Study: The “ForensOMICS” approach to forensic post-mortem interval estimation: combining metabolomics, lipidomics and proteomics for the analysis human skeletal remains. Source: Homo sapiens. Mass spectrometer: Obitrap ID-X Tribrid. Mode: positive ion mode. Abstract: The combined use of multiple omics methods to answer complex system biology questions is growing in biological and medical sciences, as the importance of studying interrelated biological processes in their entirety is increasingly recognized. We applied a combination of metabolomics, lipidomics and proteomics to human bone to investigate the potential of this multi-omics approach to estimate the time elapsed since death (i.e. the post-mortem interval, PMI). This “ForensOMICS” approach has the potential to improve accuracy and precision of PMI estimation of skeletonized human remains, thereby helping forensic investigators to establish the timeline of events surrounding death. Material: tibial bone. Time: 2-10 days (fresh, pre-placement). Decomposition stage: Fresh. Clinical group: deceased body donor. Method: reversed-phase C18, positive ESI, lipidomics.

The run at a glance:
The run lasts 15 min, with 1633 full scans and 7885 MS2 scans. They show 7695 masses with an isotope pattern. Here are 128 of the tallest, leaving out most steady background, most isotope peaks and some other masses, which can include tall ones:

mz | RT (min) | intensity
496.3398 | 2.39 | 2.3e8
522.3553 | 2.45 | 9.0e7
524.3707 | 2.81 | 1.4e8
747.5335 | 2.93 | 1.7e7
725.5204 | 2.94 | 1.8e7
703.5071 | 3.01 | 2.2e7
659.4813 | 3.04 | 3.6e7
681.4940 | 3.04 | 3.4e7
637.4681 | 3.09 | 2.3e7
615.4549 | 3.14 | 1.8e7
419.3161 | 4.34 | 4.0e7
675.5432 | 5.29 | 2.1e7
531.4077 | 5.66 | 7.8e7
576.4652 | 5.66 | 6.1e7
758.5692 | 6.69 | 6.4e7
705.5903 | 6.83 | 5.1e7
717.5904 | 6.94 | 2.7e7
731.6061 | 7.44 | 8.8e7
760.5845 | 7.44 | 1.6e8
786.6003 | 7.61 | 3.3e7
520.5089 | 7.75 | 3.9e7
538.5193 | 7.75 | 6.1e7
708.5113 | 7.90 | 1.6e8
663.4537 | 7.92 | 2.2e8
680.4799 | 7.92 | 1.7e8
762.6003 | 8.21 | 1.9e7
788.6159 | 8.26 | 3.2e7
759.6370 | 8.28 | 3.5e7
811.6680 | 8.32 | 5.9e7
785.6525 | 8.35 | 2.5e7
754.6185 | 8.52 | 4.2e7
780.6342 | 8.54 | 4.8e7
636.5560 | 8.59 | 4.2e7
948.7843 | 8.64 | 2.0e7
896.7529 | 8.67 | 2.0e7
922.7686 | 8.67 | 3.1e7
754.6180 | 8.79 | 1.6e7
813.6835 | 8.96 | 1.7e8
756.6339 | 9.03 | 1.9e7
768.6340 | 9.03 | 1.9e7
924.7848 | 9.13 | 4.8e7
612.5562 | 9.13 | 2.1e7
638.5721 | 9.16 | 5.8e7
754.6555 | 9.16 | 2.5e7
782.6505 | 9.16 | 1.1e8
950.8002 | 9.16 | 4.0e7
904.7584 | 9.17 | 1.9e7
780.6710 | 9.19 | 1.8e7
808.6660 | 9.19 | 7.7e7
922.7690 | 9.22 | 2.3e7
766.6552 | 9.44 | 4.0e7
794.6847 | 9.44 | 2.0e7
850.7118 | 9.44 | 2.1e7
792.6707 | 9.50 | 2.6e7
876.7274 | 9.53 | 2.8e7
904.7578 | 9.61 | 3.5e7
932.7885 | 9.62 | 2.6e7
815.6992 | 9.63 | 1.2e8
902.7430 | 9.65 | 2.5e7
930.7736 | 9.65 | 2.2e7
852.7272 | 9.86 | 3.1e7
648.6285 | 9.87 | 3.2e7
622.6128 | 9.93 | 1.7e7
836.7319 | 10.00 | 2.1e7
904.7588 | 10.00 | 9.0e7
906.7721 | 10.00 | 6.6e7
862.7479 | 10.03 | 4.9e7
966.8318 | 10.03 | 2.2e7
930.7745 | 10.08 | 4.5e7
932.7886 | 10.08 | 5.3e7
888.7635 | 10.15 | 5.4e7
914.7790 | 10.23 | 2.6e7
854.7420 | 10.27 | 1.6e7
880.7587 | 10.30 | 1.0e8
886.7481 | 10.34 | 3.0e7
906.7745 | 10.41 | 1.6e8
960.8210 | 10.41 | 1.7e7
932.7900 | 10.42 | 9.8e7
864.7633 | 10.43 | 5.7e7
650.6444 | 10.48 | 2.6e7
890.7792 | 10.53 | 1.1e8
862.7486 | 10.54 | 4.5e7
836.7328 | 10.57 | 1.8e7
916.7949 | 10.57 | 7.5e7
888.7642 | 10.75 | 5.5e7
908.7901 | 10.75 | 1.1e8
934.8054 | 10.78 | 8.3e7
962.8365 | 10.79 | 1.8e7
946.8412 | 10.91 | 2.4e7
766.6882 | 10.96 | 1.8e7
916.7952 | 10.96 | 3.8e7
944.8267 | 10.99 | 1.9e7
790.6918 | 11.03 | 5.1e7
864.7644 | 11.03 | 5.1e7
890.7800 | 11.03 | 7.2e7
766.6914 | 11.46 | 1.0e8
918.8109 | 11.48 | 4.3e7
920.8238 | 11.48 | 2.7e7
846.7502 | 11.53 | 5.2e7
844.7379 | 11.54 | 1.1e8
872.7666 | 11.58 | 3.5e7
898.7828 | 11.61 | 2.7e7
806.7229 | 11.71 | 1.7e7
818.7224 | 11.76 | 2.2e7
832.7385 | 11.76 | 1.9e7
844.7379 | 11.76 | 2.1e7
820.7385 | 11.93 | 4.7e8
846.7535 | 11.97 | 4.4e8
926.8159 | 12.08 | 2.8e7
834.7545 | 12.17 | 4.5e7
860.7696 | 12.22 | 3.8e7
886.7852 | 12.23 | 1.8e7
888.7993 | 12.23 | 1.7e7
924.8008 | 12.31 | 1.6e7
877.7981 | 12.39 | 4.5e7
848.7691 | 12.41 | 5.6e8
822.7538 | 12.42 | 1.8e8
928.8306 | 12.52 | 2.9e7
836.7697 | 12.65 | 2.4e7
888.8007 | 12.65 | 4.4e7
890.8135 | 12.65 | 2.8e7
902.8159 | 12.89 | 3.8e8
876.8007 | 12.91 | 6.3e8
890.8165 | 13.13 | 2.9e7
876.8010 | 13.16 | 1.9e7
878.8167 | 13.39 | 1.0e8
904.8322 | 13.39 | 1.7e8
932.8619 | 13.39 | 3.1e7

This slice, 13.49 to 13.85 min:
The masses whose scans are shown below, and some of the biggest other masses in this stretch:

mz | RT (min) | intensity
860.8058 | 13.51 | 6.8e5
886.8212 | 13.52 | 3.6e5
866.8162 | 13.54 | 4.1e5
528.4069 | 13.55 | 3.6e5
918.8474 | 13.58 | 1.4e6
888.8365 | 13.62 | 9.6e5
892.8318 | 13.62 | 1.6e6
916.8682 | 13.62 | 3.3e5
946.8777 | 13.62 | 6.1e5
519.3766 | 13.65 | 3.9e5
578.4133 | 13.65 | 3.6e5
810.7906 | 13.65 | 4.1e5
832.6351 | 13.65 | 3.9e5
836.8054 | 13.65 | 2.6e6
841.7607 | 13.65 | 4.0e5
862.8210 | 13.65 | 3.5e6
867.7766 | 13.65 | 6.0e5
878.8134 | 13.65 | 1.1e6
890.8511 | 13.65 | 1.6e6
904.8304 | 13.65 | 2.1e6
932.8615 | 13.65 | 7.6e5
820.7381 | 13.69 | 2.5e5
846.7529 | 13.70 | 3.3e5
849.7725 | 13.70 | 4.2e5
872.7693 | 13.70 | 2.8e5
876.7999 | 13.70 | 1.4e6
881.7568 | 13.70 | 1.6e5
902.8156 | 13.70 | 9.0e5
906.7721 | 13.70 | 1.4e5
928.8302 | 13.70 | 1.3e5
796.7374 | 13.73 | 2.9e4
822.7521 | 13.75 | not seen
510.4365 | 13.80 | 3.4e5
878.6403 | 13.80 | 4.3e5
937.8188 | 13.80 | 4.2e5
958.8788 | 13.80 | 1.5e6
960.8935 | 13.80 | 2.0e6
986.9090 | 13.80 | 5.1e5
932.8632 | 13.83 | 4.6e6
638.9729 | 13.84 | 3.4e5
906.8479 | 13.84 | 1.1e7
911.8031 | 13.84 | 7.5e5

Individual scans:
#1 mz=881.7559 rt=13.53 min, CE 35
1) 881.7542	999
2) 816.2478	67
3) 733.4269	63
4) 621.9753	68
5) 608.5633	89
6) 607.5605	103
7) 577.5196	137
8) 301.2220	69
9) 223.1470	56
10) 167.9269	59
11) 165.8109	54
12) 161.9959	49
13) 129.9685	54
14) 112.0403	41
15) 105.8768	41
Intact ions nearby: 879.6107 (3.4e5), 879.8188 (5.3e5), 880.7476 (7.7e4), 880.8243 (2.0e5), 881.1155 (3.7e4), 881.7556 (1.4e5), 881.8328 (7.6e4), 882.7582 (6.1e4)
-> Ion formula C55H102NaO6+; adduct and structure open. A better scan would help confirm this.

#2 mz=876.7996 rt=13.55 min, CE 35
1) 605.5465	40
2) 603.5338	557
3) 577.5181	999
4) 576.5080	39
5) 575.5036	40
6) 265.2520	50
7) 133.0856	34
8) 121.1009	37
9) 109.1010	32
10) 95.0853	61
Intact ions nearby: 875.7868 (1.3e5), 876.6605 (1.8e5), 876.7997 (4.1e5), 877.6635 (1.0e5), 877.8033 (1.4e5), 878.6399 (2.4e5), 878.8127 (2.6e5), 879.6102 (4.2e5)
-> Level 3: TG 52:2 | C55H102O6 | [M+NH4]+.
Peak formulas, by exact mass: 603.5338: C39H71O4+ | 577.5181: C37H69O4+ | 265.2520: C18H33O+ | 95.0853: C7H11+

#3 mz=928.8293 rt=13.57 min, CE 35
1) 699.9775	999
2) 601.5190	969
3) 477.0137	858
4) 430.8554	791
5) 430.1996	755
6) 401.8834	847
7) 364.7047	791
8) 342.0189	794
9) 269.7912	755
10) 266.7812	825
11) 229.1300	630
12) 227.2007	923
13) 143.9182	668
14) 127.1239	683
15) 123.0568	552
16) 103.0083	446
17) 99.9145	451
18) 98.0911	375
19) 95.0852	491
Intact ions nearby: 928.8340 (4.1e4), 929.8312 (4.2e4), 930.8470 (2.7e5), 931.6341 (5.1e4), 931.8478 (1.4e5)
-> Ion formula C59H110NO6+; adduct and structure open. A better scan would help confirm this. Some main peaks are unassigned, so the spectrum may be mixed.

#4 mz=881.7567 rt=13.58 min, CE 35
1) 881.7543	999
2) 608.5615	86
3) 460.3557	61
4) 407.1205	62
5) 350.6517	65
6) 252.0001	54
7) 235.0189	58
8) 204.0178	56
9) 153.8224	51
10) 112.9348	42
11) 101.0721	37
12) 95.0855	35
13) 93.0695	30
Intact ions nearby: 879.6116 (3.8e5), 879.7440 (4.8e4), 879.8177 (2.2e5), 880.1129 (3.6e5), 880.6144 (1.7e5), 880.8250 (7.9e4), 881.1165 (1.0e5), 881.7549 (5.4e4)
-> Ion formula C55H102NaO6+; adduct and structure open. A better scan would help confirm this. The spectrum may be mixed.

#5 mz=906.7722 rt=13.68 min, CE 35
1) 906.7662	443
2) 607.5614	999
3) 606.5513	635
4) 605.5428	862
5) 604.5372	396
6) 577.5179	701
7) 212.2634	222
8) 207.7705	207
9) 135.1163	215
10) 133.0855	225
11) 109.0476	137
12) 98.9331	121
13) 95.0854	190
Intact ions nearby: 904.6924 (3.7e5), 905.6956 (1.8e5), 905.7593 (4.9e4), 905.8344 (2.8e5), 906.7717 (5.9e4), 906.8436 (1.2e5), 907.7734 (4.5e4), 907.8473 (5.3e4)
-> Ion formula probably C55H104NO8+. A better scan would help confirm this. The spectrum may be mixed.

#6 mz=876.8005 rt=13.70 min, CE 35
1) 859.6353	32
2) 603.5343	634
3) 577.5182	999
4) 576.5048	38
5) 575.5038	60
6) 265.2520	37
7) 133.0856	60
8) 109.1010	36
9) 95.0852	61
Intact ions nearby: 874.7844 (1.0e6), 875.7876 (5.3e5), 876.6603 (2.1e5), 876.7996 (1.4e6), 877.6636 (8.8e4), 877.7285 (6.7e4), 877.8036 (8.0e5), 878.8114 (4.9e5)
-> [M+NH4]+ of TG 52:2, C55H102O6 (rule-based lipid annotation).
Peak formulas, by exact mass: 603.5343: C39H71O4+ | 577.5182: C37H69O4+ | 575.5038: C37H67O4+ | 95.0852: C7H11+

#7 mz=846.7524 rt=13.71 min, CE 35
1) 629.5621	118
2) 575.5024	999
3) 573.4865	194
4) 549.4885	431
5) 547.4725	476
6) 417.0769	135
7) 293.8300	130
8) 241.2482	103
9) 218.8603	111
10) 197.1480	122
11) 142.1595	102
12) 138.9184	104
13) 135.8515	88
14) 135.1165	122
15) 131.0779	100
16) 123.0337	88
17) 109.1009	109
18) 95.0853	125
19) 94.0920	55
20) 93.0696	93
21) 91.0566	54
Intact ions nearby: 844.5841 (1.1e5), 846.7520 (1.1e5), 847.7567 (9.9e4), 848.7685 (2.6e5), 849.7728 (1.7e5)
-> Ion formula C53H100NO6+; adduct and structure open. (p = 1.00). Likely class: Glycerolipids.
Peak formulas, by exact mass: 575.5024: C37H67O4+ | 573.4865: C37H65O4+ | 549.4885: C35H65O4+ | 547.4725: C35H63O4+ | 135.1165: C10H15+ | 109.1009: C8H13+ | 95.0853: C7H11+ | 93.0696: C7H9+

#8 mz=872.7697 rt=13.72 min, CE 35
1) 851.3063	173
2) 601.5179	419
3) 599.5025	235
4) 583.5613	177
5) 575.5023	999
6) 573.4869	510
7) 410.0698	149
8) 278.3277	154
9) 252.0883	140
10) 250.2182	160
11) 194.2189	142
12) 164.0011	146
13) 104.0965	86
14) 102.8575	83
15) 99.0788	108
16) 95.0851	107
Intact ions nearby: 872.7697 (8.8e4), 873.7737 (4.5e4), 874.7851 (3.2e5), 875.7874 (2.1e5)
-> Ion formula probably C55H102NO6+.
Peak formulas, by exact mass: 601.5179: C39H69O4+ | 599.5025: C39H67O4+ | 575.5023: C37H67O4+ | 573.4869: C37H65O4+ | 95.0851: C7H11+

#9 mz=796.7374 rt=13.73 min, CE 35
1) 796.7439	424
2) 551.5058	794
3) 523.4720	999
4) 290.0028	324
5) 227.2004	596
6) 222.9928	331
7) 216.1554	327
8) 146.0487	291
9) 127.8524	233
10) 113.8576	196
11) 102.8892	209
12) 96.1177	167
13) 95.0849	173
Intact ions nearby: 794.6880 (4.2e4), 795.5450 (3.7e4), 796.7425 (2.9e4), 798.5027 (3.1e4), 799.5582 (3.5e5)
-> Level 3: TG 46:0 | C49H94O6 | [M+NH4]+.
Peak formulas, by exact mass: 796.7439: precursor | 523.4720: C33H63O4+ | 227.2004: C14H27O2+ | 95.0849: C7H11+

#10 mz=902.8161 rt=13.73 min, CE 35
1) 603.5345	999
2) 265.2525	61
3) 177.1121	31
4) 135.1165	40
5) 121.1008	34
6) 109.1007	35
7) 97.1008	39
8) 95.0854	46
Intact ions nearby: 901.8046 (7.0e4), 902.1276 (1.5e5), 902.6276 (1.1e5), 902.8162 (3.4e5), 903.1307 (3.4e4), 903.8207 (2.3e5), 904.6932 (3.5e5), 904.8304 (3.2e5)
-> Level 3: TG 54:3 | C57H104O6 | [M+NH4]+.
Peak formulas, by exact mass: 603.5345: C39H71O4+ | 265.2525: C18H33O+ | 135.1165: C10H15+ | 95.0854: C7H11+

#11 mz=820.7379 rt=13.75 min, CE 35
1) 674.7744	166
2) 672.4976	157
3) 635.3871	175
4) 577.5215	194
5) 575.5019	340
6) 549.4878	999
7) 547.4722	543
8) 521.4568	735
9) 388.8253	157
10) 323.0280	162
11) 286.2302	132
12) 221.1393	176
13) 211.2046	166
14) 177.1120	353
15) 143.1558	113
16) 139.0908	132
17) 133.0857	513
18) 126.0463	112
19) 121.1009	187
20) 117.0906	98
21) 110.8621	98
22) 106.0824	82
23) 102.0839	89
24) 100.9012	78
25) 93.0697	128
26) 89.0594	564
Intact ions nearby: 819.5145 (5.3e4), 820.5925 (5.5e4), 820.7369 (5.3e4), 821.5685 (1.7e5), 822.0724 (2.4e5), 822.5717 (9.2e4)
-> Ion C51H98NO6+, likely [M+NH4]+ of C51H94O6; structure open. (p = 0.94). Likely class: Glycerolipids.
Peak formulas, by exact mass: 575.5019: C37H67O4+ | 549.4878: C35H65O4+ | 547.4722: C35H63O4+ | 521.4568: C33H61O4+ | 211.2046: C14H27O+ | 126.0463: C10H6+• | 121.1009: C9H13+ | 117.0906: C6H13O2+ | 93.0697: C7H9+

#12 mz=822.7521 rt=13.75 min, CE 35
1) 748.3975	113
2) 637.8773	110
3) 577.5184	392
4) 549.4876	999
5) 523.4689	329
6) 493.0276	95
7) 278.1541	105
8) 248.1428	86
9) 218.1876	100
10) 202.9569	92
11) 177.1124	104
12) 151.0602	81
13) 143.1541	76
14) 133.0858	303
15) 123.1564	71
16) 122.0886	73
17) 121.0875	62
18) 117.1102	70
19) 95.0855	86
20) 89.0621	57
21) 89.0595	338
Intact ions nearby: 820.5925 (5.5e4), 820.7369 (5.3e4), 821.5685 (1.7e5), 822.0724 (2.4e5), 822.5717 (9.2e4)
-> [M+NH4]+ of TG 48:1, C51H96O6 (rule-based lipid annotation).
Peak formulas, by exact mass: 577.5184: C37H69O4+ | 549.4876: C35H65O4+ | 523.4689: C33H63O4+ | 151.0602: C5H11O5+ | 95.0855: C7H11+

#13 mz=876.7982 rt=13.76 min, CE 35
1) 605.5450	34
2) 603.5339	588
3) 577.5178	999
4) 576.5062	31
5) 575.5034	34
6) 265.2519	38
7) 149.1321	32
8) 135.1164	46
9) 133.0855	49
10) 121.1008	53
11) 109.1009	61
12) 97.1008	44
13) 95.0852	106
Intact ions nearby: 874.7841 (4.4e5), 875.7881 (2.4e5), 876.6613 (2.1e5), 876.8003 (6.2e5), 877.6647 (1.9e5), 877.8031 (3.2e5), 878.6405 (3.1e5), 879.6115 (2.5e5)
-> triacylglycerol; TG 52:2; C55H102O6; [M+NH4]+.
Peak formulas, by exact mass: 603.5339: C39H71O4+ | 577.5178: C37H69O4+ | 135.1164: C10H15+ | 121.1008: C9H13+ | 109.1009: C8H13+ | 97.1008: C7H13+ | 95.0852: C7H11+

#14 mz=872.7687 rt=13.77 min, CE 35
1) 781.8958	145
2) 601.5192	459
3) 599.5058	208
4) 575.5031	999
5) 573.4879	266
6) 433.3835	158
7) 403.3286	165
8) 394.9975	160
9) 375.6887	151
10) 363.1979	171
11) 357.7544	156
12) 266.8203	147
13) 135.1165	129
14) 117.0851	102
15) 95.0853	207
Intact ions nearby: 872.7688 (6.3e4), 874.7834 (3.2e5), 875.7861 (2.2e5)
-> Ion formula probably C55H102NO6+.
Peak formulas, by exact mass: 601.5192: C39H69O4+ | 575.5031: C37H67O4+ | 573.4879: C37H65O4+ | 433.3835: C32H49+ | 135.1165: C10H15+ | 95.0853: C7H11+

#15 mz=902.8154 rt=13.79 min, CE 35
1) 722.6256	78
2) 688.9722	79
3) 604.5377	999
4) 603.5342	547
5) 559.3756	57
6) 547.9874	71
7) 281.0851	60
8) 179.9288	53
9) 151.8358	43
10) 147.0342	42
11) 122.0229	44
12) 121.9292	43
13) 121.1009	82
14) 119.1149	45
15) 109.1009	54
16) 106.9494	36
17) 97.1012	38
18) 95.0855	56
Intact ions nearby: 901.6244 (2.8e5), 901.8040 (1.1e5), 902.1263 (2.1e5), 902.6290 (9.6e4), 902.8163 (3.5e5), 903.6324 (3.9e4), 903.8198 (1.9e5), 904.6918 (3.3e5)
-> Lipid: TG 54:3 (C57H104O6, [M+NH4]+). Sum composition; the individual chains are not resolved.
Peak formulas, by exact mass: 722.6256: C44H84NO6+ | 603.5342: C39H71O4+ | 122.0229: C6H4NO2+ | 121.1009: C9H13+ | 109.1009: C8H13+ | 95.0855: C7H11+

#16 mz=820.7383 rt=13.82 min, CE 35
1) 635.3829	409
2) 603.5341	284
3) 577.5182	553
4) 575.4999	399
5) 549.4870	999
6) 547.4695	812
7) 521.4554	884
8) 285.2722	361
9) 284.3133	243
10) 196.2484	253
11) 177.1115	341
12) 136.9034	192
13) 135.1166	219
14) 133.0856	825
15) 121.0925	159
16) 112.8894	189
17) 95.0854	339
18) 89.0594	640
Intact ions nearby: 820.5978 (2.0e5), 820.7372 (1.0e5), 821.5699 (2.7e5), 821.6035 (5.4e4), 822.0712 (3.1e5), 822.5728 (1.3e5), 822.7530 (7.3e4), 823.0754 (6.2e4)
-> Ion C51H98NO6+, likely [M+NH4]+ of C51H94O6; structure open. (p = 0.96). Likely class: Glycerolipids.
Peak formulas, by exact mass: 603.5341: C39H71O4+ | 577.5182: C37H69O4+ | 575.4999: C37H67O4+ | 549.4870: C35H65O4+ | 547.4695: C35H63O4+ | 521.4554: C33H61O4+ | 135.1166: C10H15+ | 95.0854: C7H11+

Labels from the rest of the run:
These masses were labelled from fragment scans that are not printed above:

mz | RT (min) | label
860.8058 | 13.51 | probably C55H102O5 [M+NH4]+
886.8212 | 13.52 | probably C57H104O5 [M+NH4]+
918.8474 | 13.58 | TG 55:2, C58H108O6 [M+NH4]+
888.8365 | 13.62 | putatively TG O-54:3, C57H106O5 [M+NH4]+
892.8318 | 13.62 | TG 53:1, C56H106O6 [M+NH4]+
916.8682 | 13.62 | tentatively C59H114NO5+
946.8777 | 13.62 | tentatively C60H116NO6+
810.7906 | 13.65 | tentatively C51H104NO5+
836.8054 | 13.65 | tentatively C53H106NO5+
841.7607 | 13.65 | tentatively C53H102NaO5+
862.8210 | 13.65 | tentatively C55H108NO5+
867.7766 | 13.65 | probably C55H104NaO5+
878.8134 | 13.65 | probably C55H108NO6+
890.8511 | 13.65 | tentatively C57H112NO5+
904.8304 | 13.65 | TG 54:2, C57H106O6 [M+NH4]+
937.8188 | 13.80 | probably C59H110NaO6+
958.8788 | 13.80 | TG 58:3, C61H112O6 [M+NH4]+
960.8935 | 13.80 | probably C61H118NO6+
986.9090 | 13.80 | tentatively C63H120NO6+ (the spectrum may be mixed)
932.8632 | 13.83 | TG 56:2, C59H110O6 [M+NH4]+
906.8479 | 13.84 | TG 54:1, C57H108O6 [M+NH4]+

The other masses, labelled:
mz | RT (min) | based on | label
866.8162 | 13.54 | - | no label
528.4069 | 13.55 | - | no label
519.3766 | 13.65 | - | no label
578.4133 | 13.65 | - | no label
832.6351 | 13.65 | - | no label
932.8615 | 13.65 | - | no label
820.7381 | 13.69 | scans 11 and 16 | probably C51H94O6 [M+NH4]+
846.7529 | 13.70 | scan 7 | C53H100NO6+
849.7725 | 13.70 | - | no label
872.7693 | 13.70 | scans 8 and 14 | tentatively C55H102NO6+
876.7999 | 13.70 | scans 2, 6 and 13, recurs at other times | TG 52:2, C55H102O6 [M+NH4]+ (perhaps background, or a peak's tail)
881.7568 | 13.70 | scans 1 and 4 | probably C55H102NaO6+
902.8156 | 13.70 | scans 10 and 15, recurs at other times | TG 54:3, C57H104O6 [M+NH4]+ (perhaps background, or a peak's tail)
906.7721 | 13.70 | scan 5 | tentatively C55H104NO8+ (the spectrum may be mixed)
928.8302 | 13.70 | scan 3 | probably C59H110NO6+ (the spectrum may be mixed)
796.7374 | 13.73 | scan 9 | TG 46:0, C49H94O6 [M+NH4]+
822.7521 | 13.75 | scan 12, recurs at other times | TG 48:1, C51H96O6 [M+NH4]+ (not in the survey scan, so doubtful) (perhaps background, or a peak's tail)
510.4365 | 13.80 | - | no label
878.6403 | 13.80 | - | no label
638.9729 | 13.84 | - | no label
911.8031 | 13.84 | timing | probably [M+Na]+ of the molecule that gives 906.8479 (TG 54:1)

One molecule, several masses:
- At 13.84 min, 2 masses probably come from one molecule, TG 54:1 (C57H108O6): 906.8479 [M+NH4]+ and 911.8031 [M+Na]+.